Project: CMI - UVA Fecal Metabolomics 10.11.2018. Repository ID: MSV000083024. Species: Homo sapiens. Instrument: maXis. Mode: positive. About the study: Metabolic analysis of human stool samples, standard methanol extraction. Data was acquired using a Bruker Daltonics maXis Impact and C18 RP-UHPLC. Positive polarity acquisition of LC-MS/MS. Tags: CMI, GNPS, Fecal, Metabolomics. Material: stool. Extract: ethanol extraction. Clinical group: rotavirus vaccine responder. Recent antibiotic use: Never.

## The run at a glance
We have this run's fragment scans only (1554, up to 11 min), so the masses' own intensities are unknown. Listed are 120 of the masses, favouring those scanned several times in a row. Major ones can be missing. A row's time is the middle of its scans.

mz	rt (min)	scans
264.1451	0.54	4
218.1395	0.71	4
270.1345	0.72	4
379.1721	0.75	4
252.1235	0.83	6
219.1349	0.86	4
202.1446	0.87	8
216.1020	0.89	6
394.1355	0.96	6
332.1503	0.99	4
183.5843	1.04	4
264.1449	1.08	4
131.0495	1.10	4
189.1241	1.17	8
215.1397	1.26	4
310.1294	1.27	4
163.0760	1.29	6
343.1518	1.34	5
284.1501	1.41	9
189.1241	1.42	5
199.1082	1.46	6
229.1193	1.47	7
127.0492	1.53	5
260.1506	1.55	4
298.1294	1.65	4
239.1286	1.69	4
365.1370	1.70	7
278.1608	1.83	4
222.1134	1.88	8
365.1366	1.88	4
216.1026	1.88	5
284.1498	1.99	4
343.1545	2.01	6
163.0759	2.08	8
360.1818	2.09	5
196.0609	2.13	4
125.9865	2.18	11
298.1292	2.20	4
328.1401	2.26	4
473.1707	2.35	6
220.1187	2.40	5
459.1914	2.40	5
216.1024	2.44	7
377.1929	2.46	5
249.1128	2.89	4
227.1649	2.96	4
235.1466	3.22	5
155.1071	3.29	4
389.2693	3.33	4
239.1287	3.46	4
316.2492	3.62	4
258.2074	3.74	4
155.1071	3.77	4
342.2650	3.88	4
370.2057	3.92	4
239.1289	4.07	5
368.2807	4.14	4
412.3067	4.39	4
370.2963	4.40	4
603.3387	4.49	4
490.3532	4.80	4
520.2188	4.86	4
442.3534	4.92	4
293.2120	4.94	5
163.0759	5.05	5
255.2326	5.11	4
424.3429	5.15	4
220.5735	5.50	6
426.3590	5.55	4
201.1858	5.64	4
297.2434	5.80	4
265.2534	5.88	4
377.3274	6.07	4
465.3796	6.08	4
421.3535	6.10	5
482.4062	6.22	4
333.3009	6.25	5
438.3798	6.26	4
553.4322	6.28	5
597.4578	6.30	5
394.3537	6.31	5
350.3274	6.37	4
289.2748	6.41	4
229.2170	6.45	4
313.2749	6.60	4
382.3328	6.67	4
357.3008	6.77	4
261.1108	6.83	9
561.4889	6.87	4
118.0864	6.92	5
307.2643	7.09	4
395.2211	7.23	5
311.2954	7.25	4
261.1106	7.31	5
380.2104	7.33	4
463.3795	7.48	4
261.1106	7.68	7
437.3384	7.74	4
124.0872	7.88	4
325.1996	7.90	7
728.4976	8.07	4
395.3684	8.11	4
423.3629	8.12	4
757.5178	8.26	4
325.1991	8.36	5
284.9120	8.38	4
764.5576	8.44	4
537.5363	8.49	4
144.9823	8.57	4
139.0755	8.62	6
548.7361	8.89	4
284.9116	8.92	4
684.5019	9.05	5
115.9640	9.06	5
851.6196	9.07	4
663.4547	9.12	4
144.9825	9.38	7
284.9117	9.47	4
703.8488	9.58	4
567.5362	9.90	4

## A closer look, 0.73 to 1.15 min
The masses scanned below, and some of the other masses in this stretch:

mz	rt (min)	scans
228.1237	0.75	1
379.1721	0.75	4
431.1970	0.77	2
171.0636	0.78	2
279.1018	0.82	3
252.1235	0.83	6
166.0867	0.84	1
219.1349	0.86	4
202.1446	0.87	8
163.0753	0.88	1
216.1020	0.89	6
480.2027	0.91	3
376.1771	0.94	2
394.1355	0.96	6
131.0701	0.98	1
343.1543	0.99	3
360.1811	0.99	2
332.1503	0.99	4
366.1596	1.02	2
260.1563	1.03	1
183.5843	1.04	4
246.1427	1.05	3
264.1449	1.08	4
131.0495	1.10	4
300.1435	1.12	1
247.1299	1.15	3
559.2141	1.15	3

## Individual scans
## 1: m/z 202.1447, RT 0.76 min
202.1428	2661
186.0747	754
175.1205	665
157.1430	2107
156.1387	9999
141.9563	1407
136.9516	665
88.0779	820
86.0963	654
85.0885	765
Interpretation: Likely formula C10H19NO3 ([M+H]+, ion C10H20NO3+). Estimated probability 0.77.
Peak formulas, by exact mass: 202.1428 = C10H20NO3+ (precursor); 156.1387 = C9H18NO+ (CH2O2 lost); 86.0963 = C5H12N+

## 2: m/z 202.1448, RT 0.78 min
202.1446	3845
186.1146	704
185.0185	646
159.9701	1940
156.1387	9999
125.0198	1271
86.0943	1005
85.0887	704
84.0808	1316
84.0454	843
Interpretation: Likely formula C10H19NO3 ([M+H]+, ion C10H20NO3+). Estimated probability 0.74. Likely class: Carboxylic acids and derivatives.
Peak formulas, by exact mass: 202.1446 = C10H20NO3+ (precursor); 156.1387 = C9H18NO+ (CH2O2 lost); 84.0808 = C5H10N+; 84.0454 = C4H6NO+

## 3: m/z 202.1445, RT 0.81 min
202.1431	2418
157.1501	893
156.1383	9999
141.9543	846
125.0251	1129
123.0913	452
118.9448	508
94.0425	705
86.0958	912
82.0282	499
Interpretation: Likely formula C10H19NO3 ([M+H]+, ion C10H20NO3+). Estimated probability 0.81.
Peak formulas, by exact mass: 202.1431 = C10H20NO3+ (precursor); 156.1383 = C9H18NO+ (CH2O2 lost); 86.0958 = C5H12N+; 82.0282 = C4H4NO+

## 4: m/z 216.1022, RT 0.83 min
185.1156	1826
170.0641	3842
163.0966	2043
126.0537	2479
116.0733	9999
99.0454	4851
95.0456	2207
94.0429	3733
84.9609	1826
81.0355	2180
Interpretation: Ion formula probably C13H14NO2+. A better scan would help confirm this. Much of the strong signal is not assigned to this ion.

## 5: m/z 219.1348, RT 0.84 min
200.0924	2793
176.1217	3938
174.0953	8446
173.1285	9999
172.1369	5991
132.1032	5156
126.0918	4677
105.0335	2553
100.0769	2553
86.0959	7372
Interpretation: Likely formula C9H18N2O4 ([M+H]+, ion C9H19N2O4+).

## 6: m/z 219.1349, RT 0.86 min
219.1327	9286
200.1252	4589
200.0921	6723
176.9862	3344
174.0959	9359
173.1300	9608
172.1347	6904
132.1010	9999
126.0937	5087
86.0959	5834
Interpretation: Mass differences fit CH2O2 to 173.1300. By mass alone: 86.0959 C5H12N+.

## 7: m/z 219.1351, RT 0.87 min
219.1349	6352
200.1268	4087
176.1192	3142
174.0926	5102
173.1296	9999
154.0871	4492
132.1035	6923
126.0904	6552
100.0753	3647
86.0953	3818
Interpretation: Ion formula probably C9H19N2O4+. Much of the strong signal is not assigned to this ion.

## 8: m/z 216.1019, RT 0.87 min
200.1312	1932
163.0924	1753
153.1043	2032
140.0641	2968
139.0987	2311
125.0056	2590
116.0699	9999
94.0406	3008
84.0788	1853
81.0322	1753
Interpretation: Ion formula probably C13H14NO2+. A better scan would help confirm this.

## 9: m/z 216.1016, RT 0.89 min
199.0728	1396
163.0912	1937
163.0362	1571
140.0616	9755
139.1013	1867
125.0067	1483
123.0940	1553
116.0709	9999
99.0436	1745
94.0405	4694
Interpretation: Ion formula probably C13H14NO2+. A better scan would help confirm this.

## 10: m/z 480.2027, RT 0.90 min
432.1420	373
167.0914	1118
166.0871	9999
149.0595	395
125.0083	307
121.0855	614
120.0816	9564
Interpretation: By mass alone: 166.0871 C9H12NO2+, 120.0816 C8H10N+.

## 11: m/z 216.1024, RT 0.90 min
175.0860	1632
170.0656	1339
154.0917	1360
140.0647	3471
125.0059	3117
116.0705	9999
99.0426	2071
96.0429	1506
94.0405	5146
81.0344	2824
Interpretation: Ion formula probably C13H14NO2+.

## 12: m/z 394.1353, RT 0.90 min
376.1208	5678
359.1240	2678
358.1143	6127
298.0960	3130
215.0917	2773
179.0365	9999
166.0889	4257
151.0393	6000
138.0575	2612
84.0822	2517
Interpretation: Ion formula probably C15H24NO11+.

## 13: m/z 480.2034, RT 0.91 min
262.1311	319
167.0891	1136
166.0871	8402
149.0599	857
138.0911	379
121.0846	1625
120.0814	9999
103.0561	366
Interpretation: By mass alone: 166.0871 C9H12NO2+, 120.0814 C8H10N+.

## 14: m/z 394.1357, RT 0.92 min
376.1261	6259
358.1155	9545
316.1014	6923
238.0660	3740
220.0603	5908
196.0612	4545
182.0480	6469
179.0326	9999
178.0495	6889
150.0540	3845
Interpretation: Ion formula probably C15H24NO11+. A better scan would help confirm this.

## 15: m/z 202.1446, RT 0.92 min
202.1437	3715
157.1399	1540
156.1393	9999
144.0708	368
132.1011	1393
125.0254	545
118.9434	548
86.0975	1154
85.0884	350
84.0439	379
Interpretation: Likely formula C10H19NO3 ([M+H]+, ion C10H20NO3+). A better scan would help confirm this. Estimated probability 0.72.
Peak formulas, by exact mass: 202.1437 = C10H20NO3+ (precursor); 156.1393 = C9H18NO+ (CH2O2 lost); 86.0975 = C5H12N+

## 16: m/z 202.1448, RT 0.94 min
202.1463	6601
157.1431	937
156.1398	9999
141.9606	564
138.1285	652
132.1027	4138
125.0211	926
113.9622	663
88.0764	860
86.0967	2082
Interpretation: Mass differences fit CH2O2 to 156.1398. By mass alone: 138.1285 C9H16N+, 132.1027 C6H14NO2+, 88.0764 C4H10NO+, 86.0967 C5H12N+.

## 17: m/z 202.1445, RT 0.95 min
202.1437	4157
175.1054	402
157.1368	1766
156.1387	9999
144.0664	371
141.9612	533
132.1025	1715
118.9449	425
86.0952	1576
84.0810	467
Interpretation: Likely formula C10H19NO3 ([M+H]+, ion C10H20NO3+). Estimated probability 0.72. Likely class: Carboxylic acids and derivatives. A better scan would help confirm this.
Peak formulas, by exact mass: 202.1437 = C10H20NO3+ (precursor); 156.1387 = C9H18NO+ (CH2O2 lost); 132.1025 = C6H14NO2+ (C4H6O lost); 84.0810 = C5H10N+

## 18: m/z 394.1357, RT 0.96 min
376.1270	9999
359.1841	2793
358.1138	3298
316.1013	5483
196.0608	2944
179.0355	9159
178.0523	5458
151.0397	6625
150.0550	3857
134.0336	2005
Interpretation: Ion formula probably C15H24NO11+. A better scan would help confirm this.

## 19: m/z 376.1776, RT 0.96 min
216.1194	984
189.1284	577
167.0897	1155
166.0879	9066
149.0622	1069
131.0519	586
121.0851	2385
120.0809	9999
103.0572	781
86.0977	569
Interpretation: Ion formula probably C20H26NO6+. A better scan would help confirm this.

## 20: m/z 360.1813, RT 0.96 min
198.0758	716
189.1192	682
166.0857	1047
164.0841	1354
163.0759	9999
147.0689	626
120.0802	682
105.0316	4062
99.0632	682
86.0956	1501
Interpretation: Likely formula C20H25NO5 ([M+H]+, ion C20H26NO5+). Estimated probability 0.76.
Peak formulas, by exact mass: 198.0758 = C9H12NO4+; 166.0857 = C9H12NO2+; 164.0841 = C10H12O2+•; 163.0759 = C10H11O2+; 120.0802 = C8H10N+; 86.0956 = C5H12N+

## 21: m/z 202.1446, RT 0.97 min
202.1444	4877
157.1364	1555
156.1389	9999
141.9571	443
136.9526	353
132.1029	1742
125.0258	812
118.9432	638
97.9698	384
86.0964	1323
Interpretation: Likely formula C10H19NO3 ([M+H]+, ion C10H20NO3+). A better scan would help confirm this. Estimated probability 0.72.
Peak formulas, by exact mass: 202.1444 = C10H20NO3+ (precursor); 156.1389 = C9H18NO+ (CH2O2 lost); 132.1029 = C6H14NO2+ (C4H6O lost); 86.0964 = C5H12N+

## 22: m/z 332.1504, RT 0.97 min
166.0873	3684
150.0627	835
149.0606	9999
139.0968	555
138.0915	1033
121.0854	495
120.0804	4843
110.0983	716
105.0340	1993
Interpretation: Ion formula probably C18H22NO5+. A better scan would help confirm this. Estimated probability 0.79.
Possible structures for C18H18O5 [M+NH4]+ (probability): 25% Diethylene glycol dibenzoate, O=C(OCCOCCOC(=O)c1ccccc1)c1ccccc1; 75% none of these
Peak formulas, by exact mass: 166.0873 = C9H12NO2+; 149.0606 = C9H9O2+; 138.0915 = C8H12NO+; 120.0804 = C8H10N+; 105.0340 = C7H5O+

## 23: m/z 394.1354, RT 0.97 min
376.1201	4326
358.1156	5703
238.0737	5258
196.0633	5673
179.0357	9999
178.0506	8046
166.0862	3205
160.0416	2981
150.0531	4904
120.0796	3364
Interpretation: Ion formula probably C15H24NO11+. A better scan would help confirm this.

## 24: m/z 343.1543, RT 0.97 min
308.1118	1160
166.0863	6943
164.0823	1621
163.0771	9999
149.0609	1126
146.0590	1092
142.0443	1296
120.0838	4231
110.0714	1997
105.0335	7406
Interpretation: Ion formula C20H23O5+; adduct and structure open. Much of the strong signal is not assigned to this ion.

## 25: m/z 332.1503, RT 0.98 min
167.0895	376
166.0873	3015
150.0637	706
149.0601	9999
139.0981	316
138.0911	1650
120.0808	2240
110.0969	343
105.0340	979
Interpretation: Ion formula probably C18H22NO5+. A better scan would help confirm this. Estimated probability 0.79.
Possible structures for C18H18O5 [M+NH4]+ (probability): 25% Diethylene glycol dibenzoate, O=C(OCCOCCOC(=O)c1ccccc1)c1ccccc1; 75% none of these
Peak formulas, by exact mass: 166.0873 = C9H12NO2+; 149.0601 = C9H9O2+; 138.0911 = C8H12NO+; 120.0808 = C8H10N+; 105.0340 = C7H5O+

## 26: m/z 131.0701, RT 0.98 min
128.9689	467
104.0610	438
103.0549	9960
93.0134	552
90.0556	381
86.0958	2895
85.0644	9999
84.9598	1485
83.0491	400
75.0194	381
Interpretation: Mass differences fit CH2O2 to 85.0644.

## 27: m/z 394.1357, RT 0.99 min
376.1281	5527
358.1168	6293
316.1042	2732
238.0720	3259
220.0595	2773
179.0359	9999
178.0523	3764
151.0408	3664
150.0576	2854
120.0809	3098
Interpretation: Ion formula probably C15H24NO11+. A better scan would help confirm this.

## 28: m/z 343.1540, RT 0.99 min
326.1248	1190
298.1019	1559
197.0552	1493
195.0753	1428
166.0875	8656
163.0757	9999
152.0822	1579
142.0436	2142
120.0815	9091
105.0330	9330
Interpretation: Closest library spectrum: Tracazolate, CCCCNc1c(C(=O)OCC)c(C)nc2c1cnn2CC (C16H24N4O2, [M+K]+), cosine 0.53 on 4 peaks; too weak to name it. Tentative formulas, best first: C14H24N4O4P+, score 0.16. By mass alone: 152.0822 C7H10N3O+, 120.0815 C8H10N+.

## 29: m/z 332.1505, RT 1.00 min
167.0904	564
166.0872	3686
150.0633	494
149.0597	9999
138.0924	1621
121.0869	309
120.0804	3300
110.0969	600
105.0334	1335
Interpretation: Ion formula probably C18H22NO5+. A better scan would help confirm this. Estimated probability 0.79.
Possible structures for C18H18O5 [M+NH4]+ (probability): 25% Diethylene glycol dibenzoate, O=C(OCCOCCOC(=O)c1ccccc1)c1ccccc1; 75% none of these
Peak formulas, by exact mass: 166.0872 = C9H12NO2+; 149.0597 = C9H9O2+; 138.0924 = C8H12NO+; 120.0804 = C8H10N+; 110.0969 = C7H12N+; 105.0334 = C7H5O+

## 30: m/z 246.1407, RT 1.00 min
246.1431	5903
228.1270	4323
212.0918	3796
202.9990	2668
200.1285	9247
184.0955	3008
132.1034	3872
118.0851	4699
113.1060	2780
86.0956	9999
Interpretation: Unknown.

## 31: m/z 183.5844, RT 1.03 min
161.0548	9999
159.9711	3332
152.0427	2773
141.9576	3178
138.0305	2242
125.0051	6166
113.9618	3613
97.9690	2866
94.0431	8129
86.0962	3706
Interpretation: Unknown.

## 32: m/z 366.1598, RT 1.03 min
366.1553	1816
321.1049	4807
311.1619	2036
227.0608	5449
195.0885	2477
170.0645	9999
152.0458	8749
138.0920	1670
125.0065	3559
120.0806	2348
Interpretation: Ion formula probably C16H24N5O3S+. Estimated probability 0.51.
Possible structures for C16H23N5O3S [M+H]+ (probability): 10% Cc1nnc(NCCSCc2ccc(CN(C)C)o2)c([N+](=O)[O-])c1C; 90% none of these
Peak formulas, by exact mass: 227.0608 = C8H11N4O2S+; 195.0885 = C8H11N4O2+; 170.0645 = C8H12NOS+; 152.0458 = C6H6N3O2+; 138.0920 = C8H12NO+; 125.0065 = C6H5OS+; 120.0806 = C8H10N+

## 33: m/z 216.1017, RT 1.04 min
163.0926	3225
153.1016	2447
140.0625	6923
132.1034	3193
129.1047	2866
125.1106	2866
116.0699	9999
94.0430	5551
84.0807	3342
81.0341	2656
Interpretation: Ion formula probably C13H14NO2+. A better scan would help confirm this. Much of the strong signal is not assigned to this ion.

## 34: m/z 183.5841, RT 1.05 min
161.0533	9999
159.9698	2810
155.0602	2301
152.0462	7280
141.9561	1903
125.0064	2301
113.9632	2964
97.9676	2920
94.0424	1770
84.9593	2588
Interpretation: No annotation.

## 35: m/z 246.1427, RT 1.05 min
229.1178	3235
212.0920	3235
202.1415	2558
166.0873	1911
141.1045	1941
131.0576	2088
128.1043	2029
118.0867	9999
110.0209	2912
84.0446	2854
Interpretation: By mass alone: 118.0867 C5H12NO2+.

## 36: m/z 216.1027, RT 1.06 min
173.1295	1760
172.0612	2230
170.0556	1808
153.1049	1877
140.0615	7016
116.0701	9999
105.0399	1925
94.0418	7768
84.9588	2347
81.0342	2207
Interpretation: Ion formula probably C13H14NO2+. Estimated probability 0.83.
Peak formulas, by exact mass: 140.0615 = C11H8+•; 116.0701 = C5H10NO2+; 94.0418 = C6H6O+•; 81.0342 = C5H5O+

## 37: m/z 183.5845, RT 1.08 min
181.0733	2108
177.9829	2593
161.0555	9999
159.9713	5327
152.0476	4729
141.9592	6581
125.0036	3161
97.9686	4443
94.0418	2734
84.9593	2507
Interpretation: Unknown.

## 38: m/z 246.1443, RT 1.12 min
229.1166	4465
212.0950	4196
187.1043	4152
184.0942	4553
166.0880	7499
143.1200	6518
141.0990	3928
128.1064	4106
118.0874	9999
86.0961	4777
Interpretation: Mass differences fit NH3 to 229.1166. By mass alone: 86.0961 C5H12N+.

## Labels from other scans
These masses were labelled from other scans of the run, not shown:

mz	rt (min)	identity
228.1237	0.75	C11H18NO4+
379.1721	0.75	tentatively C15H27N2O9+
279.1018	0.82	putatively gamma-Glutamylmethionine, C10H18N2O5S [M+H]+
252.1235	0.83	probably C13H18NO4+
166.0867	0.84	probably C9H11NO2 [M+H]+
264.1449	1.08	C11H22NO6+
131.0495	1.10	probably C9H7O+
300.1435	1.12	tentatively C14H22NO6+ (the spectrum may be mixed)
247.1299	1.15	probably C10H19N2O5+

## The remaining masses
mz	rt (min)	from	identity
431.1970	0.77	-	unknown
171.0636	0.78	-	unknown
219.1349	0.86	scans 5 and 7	probably C9H18N2O4 [M+H]+
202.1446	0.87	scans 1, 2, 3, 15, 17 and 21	probably C10H19NO3 [M+H]+
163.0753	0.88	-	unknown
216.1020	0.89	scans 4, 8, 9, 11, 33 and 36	tentatively C13H14NO2+ (the spectrum may be mixed)
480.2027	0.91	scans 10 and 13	unknown
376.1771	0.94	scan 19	tentatively C20H26NO6+
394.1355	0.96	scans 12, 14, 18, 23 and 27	tentatively C15H24NO11+
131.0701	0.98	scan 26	unknown
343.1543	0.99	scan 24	probably C20H23O5+ (the spectrum may be mixed)
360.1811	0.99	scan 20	probably C20H25NO5 [M+H]+
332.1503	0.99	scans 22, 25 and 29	tentatively C18H22NO5+
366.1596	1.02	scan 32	tentatively C16H24N5O3S+
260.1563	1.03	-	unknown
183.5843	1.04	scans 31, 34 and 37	unknown
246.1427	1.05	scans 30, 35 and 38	unknown
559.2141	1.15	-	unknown